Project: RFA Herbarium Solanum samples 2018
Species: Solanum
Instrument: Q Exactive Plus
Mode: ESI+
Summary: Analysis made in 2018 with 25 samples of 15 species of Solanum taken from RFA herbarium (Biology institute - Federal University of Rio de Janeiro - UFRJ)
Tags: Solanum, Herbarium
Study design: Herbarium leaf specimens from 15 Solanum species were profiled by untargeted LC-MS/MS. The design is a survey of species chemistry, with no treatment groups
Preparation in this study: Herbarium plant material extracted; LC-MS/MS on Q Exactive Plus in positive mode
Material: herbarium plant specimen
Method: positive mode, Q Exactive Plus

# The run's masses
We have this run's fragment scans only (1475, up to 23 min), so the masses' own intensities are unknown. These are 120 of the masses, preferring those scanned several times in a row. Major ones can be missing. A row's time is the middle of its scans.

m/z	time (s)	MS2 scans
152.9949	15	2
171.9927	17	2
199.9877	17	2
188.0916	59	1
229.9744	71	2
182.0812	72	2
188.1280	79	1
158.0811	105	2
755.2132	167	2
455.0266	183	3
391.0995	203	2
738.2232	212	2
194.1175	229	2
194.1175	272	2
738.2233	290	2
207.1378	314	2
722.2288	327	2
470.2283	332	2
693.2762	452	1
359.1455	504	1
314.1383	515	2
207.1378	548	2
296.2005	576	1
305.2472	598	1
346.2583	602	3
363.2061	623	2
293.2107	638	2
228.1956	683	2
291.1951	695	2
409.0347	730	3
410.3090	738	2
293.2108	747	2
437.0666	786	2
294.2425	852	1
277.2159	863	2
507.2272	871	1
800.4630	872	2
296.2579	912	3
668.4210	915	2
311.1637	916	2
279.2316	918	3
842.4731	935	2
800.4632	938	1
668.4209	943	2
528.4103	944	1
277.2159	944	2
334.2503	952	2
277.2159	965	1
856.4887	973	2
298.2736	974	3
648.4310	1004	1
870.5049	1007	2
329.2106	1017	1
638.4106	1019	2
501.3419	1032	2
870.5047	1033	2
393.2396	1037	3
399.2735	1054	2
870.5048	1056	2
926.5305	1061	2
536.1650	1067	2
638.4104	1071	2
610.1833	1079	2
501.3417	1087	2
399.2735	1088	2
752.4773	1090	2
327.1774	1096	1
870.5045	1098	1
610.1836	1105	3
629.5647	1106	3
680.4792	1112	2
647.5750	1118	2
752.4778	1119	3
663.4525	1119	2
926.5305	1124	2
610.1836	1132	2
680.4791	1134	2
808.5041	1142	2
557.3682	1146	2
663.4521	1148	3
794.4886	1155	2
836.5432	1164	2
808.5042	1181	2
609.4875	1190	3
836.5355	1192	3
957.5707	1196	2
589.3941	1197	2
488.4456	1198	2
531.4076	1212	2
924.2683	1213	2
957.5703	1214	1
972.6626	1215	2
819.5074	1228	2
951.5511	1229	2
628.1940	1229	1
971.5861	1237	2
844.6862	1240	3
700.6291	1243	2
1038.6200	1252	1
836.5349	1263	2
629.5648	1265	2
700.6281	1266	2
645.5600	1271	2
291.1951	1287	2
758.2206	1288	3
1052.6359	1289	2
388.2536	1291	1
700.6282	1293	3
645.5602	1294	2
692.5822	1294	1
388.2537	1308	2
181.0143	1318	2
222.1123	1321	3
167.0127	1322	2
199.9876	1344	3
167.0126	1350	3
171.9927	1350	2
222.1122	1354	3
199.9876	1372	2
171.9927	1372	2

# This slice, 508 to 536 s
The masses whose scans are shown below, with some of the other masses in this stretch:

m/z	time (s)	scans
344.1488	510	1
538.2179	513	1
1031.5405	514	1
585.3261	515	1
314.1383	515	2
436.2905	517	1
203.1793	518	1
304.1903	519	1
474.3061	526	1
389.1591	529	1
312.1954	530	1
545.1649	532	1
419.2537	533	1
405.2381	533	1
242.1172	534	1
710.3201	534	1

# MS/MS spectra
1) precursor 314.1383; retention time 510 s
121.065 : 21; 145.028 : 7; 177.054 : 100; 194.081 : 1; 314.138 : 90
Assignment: The ion is C18H20NO4+. Likely class: Phenols.
Peak assignments:
- m/z 314.138 C18H20NO4+ precursor
- m/z 177.054 C10H9O3+ (C8H11NO lost)
- m/z 145.028 C9H5O2+ (C9H15NO2 lost)
- m/z 121.065 C8H9O+ (C10H11NO3 lost)

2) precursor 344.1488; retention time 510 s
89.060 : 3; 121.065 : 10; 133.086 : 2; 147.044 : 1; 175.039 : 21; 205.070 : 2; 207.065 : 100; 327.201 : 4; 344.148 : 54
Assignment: The ion is C19H22NO5+. Likely class: Cinnamic acids and derivatives.
Peak assignments:
- m/z 344.148 C19H22NO5+ precursor
- m/z 207.065 C11H11O4+ (C8H11NO lost)
- m/z 175.039 C10H7O3+ (C9H15NO2 lost)
- m/z 121.065 C8H9O+

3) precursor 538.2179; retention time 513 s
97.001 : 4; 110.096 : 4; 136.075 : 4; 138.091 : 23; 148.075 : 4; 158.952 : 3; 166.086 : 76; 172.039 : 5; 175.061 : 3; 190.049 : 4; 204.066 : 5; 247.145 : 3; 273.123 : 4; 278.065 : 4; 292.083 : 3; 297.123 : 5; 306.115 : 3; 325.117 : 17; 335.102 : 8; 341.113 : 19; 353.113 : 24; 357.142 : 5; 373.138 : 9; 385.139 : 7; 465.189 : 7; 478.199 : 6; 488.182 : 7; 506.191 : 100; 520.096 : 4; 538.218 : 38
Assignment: Likely formula C28H31N3O8 ([M+H]+, ion C28H32N3O8+).
Peak assignments:
- m/z 538.218 C28H32N3O8+ precursor
- m/z 506.191 C27H28N3O7+ (CH4O lost)
- m/z 488.182 C27H26N3O6+
- m/z 385.139 C20H21N2O6+ (C8H11NO2 lost)
- m/z 373.138 C19H21N2O6+ (C9H11NO2 lost)
- m/z 353.113 C19H17N2O5+ (C9H15NO3 lost)
- m/z 341.113 C18H17N2O5+ (C10H15NO3 lost)
- m/z 335.102 C19H15N2O4+
- m/z 325.117 C18H17N2O4+
- m/z 297.123 C17H17N2O3+
- m/z 278.065 C13H12NO6+
- m/z 273.123 C15H17N2O3+
- m/z 204.066 C11H10NO3+
- m/z 172.039 C10H6NO2+
- m/z 166.086 C9H12NO2+
- m/z 138.091 C8H12NO+

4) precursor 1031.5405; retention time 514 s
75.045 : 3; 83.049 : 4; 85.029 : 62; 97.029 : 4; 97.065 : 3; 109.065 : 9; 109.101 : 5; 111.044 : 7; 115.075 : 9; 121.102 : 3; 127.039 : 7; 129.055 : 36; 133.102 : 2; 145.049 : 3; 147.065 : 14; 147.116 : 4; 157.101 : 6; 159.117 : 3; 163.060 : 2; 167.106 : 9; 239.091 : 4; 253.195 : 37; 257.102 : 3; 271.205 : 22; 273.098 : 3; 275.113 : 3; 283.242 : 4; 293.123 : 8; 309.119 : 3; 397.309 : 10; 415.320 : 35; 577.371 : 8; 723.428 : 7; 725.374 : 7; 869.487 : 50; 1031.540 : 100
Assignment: The ion is C51H83O21+. Likely class: Steroids and steroid derivatives.
Structure candidates, most likely first:
- Protodioscin, CC(CCC1(O)OC2CC3C4CC=C5CC(OC6OC(CO)C(OC7OC(C)C(O)C(O)C7O)C(O)C6OC6OC(C)C(O)C(O)C6O)CCC5(C)C4CCC3(C)C2C1C)COC1OC(CO)C(O)C(O)C1O as [M+H-H2O]+, p=29%
- Pseudoprotodioscin, CC1=C(CCC(C)COC2OC(CO)C(O)C(O)C2O)OC2CC3C4CC=C5CC(OC6OC(CO)C(OC7OC(C)C(O)C(O)C7O)C(O)C6OC6OC(C)C(O)C(O)C6O)CCC5(C)C4CCC3(C)C12 as [M+H]+, p=6%
- CC(CCC1(O)OC2CC3C4CC=C5CC(OC6OC(CO)C(O)C(OC7OC(C)C(O)C(O)C7O)C6OC6OC(C)C(O)C(O)C6O)CCC5(C)C4CCC3(C)C2C1C)COC1OC(CO)C(O)C(O)C1O as [M+H-H2O]+, p=4%
- other, p=61%
Peak assignments:
- m/z 1031.540 C51H83O21+ precursor
- m/z 869.487 C45H73O16+ (C6H10O5 lost)
- m/z 725.374 C37H57O14+
- m/z 577.371 C33H53O8+
- m/z 415.320 C27H43O3+
- m/z 397.309 C27H41O2+
- m/z 293.123 C12H21O8+
- m/z 283.242 C21H31+
- m/z 275.113 C12H19O7+
- m/z 271.205 C19H27O+
- m/z 257.102 C12H17O6+
- m/z 253.195 C19H25+
- m/z 239.091 C12H15O5+
- m/z 167.106 C10H15O2+
- m/z 159.117 C12H15+
- m/z 157.101 C12H13+
- m/z 147.116 C11H15+
- m/z 147.065 C6H11O4+
- m/z 145.049 C6H9O4+
- m/z 129.055 C6H9O3+
- m/z 127.039 C6H7O3+
- m/z 121.102 C9H13+
- m/z 115.075 C6H11O2+
- m/z 111.044 C6H7O2+
- m/z 109.101 C8H13+
- m/z 109.065 C7H9O+
- m/z 97.065 C6H9O+
- m/z 97.029 C5H5O2+
- m/z 85.029 C4H5O2+
- m/z 83.049 C5H7O+
- m/z 75.045 C3H7O2+

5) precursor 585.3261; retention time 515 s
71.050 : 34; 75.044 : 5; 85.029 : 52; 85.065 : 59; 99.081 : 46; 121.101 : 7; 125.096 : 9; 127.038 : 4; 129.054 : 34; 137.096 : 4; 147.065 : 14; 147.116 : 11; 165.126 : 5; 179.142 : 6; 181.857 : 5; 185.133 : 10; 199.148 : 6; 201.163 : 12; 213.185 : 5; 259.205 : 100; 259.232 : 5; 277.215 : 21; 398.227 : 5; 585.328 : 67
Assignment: By mass alone: 147.116 C11H15+, 147.065 C6H11O4+, 129.054 C6H9O3+, 125.096 C8H13O+, 121.101 C9H13+, 99.081 C6H11O+, 85.065 C5H9O+, 85.029 C4H5O2+.

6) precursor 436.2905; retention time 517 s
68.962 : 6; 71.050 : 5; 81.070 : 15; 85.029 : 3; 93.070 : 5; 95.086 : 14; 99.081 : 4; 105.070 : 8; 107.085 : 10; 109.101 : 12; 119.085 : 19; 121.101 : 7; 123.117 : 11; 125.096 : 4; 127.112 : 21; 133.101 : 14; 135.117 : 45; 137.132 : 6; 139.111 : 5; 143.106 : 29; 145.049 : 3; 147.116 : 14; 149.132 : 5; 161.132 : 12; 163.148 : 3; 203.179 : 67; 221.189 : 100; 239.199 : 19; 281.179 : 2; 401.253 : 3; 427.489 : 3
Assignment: Likely formula C21H38O8 ([M+NH4]+, ion C21H42NO8+).
Peak assignments:
- m/z 221.189 C15H25O+
- m/z 203.179 C15H23+
- m/z 161.132 C12H17+
- m/z 149.132 C11H17+
- m/z 147.116 C11H15+
- m/z 143.106 C8H15O2+
- m/z 139.111 C9H15O+
- m/z 137.132 C10H17+
- m/z 135.117 C10H15+
- m/z 133.101 C10H13+
- m/z 127.112 C8H15O+
- m/z 125.096 C8H13O+
- m/z 123.117 C9H15+
- m/z 121.101 C9H13+
- m/z 119.085 C9H11+
- m/z 109.101 C8H13+
- m/z 107.085 C8H11+
- m/z 105.070 C8H9+
- m/z 99.081 C6H11O+
- m/z 95.086 C7H11+
- m/z 93.070 C7H9+
- m/z 81.070 C6H9+
- m/z 71.050 C4H7O+

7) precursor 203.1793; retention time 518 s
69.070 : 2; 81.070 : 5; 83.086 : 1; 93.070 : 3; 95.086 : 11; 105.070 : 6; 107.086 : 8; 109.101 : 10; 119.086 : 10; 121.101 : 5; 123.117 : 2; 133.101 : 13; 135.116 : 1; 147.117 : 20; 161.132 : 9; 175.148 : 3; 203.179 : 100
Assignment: The ion is C15H23+.
Peak assignments:
- m/z 203.179 C15H23+ precursor
- m/z 175.148 C13H19+ (C2H4 lost)
- m/z 161.132 C12H17+ (C3H6 lost)
- m/z 147.117 C11H15+ (C4H8 lost)
- m/z 135.116 C10H15+ (C5H8 lost)
- m/z 133.101 C10H13+ (C5H10 lost)
- m/z 123.117 C9H15+ (C6H8 lost)
- m/z 121.101 C9H13+ (C6H10 lost)
- m/z 119.086 C9H11+ (C6H12 lost)
- m/z 109.101 C8H13+ (C7H10 lost)
- m/z 107.086 C8H11+ (C7H12 lost)
- m/z 105.070 C8H9+ (C7H14 lost)
- m/z 95.086 C7H11+ (C8H12 lost)
- m/z 93.070 C7H9+ (C8H14 lost)
- m/z 83.086 C6H11+ (C9H12 lost)
- m/z 81.070 C6H9+ (C9H14 lost)
- m/z 69.070 C5H9+ (C10H14 lost)

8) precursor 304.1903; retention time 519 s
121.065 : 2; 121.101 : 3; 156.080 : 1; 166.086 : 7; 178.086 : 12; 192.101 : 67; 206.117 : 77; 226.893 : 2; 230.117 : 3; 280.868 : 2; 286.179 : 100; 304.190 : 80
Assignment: The ion is C18H26NO3+.
Peak assignments:
- m/z 304.190 C18H26NO3+ precursor
- m/z 286.179 C18H24NO2+ (H2O lost)
- m/z 206.117 C12H16NO2+ (C6H10O lost)
- m/z 192.101 C11H14NO2+ (C7H12O lost)
- m/z 178.086 C10H12NO2+ (C8H14O lost)
- m/z 166.086 C9H12NO2+ (C9H14O lost)

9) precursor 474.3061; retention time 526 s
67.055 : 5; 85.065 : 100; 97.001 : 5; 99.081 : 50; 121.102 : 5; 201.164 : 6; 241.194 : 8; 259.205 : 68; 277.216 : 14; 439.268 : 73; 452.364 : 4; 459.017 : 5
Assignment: Best ion formula, uncertain: C24H44NO8+.
Peak assignments:
- m/z 439.268 C24H39O7+ (H2O + NH3 lost)
- m/z 277.216 C18H29O2+ (C6H15NO6 lost)
- m/z 259.205 C18H27O+
- m/z 241.194 C18H25+
- m/z 201.164 C15H21+
- m/z 121.102 C9H13+
- m/z 99.081 C6H11O+
- m/z 85.065 C5H9O+
- m/z 67.055 C5H7+

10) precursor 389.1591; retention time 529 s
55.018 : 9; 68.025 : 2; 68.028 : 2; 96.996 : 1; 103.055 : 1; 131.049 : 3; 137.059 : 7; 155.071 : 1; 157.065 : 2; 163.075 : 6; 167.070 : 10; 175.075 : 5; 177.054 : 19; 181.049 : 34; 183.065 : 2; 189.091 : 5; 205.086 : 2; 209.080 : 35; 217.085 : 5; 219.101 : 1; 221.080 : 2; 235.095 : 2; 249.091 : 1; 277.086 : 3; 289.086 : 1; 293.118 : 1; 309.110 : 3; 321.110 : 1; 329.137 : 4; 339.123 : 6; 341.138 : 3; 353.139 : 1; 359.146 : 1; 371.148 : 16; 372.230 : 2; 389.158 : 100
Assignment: The ion is C21H25O7+. Likely class: Furanoid lignans.
Peak assignments:
- m/z 389.158 C21H25O7+ precursor
- m/z 371.148 C21H23O6+ (H2O lost)
- m/z 341.138 C20H21O5+ (CH4O2 lost)
- m/z 339.123 C20H19O5+
- m/z 329.137 C19H21O5+ (C2H4O2 lost)
- m/z 277.086 C18H13O3+
- m/z 221.080 C12H13O4+ (C9H12O3 lost)
- m/z 219.101 C13H15O3+ (C8H10O4 lost)
- m/z 217.085 C13H13O3+ (C8H12O4 lost)
- m/z 209.080 C11H13O4+ (C10H12O3 lost)
- m/z 205.086 C12H13O3+ (C9H12O4 lost)
- m/z 189.091 C12H13O2+
- m/z 183.065 C9H11O4+
- m/z 181.049 C9H9O4+
- m/z 177.054 C10H9O3+
- m/z 175.075 C11H11O2+
- m/z 167.070 C9H11O3+
- m/z 163.075 C10H11O2+
- m/z 157.065 C11H9O+
- m/z 137.059 C8H9O2+
- m/z 131.049 C9H7O+
- m/z 55.018 C3H3O+

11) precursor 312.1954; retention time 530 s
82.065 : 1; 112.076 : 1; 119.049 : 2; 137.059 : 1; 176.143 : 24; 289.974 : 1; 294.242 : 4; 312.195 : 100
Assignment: Likely formula C20H25NO2 ([M+H]+, ion C20H26NO2+).
Peak assignments:
- m/z 312.195 C20H26NO2+ precursor
- m/z 176.143 C12H18N+ (C8H8O2 lost)
- m/z 137.059 C8H9O2+ (C12H17N lost)
- m/z 119.049 C8H7O+ (C12H19NO lost)
- m/z 82.065 C5H8N+

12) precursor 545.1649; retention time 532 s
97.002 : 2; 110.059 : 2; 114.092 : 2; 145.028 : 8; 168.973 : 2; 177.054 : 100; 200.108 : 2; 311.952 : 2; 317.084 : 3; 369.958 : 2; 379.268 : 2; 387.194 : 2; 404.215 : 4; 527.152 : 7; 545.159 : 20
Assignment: The ion is C27H29O12+.
Structure candidates for C27H28O12 [M+H]+, most likely first:
- COc1ccc(C=CC(=O)OC2CC(O)(C(=O)O)CC(O)C2OC(=O)C=Cc2ccc(O)c(OC)c2)cc1O, p=19%
- 4,5-Diferuloylquinic acid, COc1cc(C=CC(=O)OC2CC(O)(C(=O)O)CC(O)C2OC(=O)C=Cc2ccc(O)c(OC)c2)ccc1O, p=15%
- COc1ccc(C=CC(=O)OC2CC(O)(C(=O)O)CC(OC(=O)C=Cc3ccc(O)c(OC)c3)C2O)cc1O, p=8%
- COc1ccc(C=CC(=O)OC2CC(O)(C(=O)O)CC(OC(=O)C=Cc3ccc(OC)c(O)c3)C2O)cc1O, p=5%
- 3,5-Diferuloylquinic acid, COc1cc(C=CC(=O)OC2CC(O)(C(=O)O)CC(OC(=O)C=Cc3ccc(O)c(OC)c3)C2O)ccc1O, p=4%
- other, p=49%
Peak assignments:
- m/z 545.159 C27H29O12+ precursor
- m/z 177.054 C10H9O3+
- m/z 145.028 C9H5O2+

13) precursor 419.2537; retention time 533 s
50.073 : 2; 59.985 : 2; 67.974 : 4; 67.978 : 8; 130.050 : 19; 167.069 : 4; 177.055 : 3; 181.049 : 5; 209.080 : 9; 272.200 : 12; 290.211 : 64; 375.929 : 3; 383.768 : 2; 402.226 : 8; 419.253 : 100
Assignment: Best ion formula, uncertain: C23H35N2O5+.
Peak assignments:
- m/z 419.253 C23H35N2O5+ precursor
- m/z 290.211 C18H28NO2+ (C5H7NO3 lost)
- m/z 272.200 C18H26NO+ (C5H9NO4 lost)
- m/z 209.080 C11H13O4+
- m/z 181.049 C9H9O4+
- m/z 177.055 C10H9O3+
- m/z 130.050 C5H8NO3+

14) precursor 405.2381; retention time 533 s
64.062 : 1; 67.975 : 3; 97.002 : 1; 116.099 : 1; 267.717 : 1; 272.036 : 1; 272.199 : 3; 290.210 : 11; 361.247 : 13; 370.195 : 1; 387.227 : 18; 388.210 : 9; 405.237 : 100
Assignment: The ion is C22H33N2O5+.
Peak assignments:
- m/z 405.237 C22H33N2O5+ precursor
- m/z 387.227 C22H31N2O4+ (H2O lost)
- m/z 290.210 C18H28NO2+ (C4H5NO3 lost)

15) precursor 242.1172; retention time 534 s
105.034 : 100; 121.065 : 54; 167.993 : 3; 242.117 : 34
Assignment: The ion is C15H16NO2+.
Peak assignments:
- m/z 242.117 C15H16NO2+ precursor
- m/z 121.065 C8H9O+ (C7H7NO lost)
- m/z 105.034 C7H5O+ (C8H11NO lost)

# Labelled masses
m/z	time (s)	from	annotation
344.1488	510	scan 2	C19H22NO5+
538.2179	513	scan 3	probably C28H31N3O8 [M+H]+
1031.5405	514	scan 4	C51H83O21+
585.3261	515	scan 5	no label
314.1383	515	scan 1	C18H20NO4+
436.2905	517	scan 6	probably C21H38O8 [M+NH4]+
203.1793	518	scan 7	C15H23+
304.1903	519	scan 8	C18H26NO3+
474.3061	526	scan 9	tentatively C24H44NO8+
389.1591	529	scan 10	C21H25O7+
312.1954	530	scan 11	probably C20H25NO2 [M+H]+
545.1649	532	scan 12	C27H29O12+
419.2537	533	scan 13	tentatively C23H35N2O5+
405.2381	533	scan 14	C22H33N2O5+
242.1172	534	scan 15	C15H16NO2+
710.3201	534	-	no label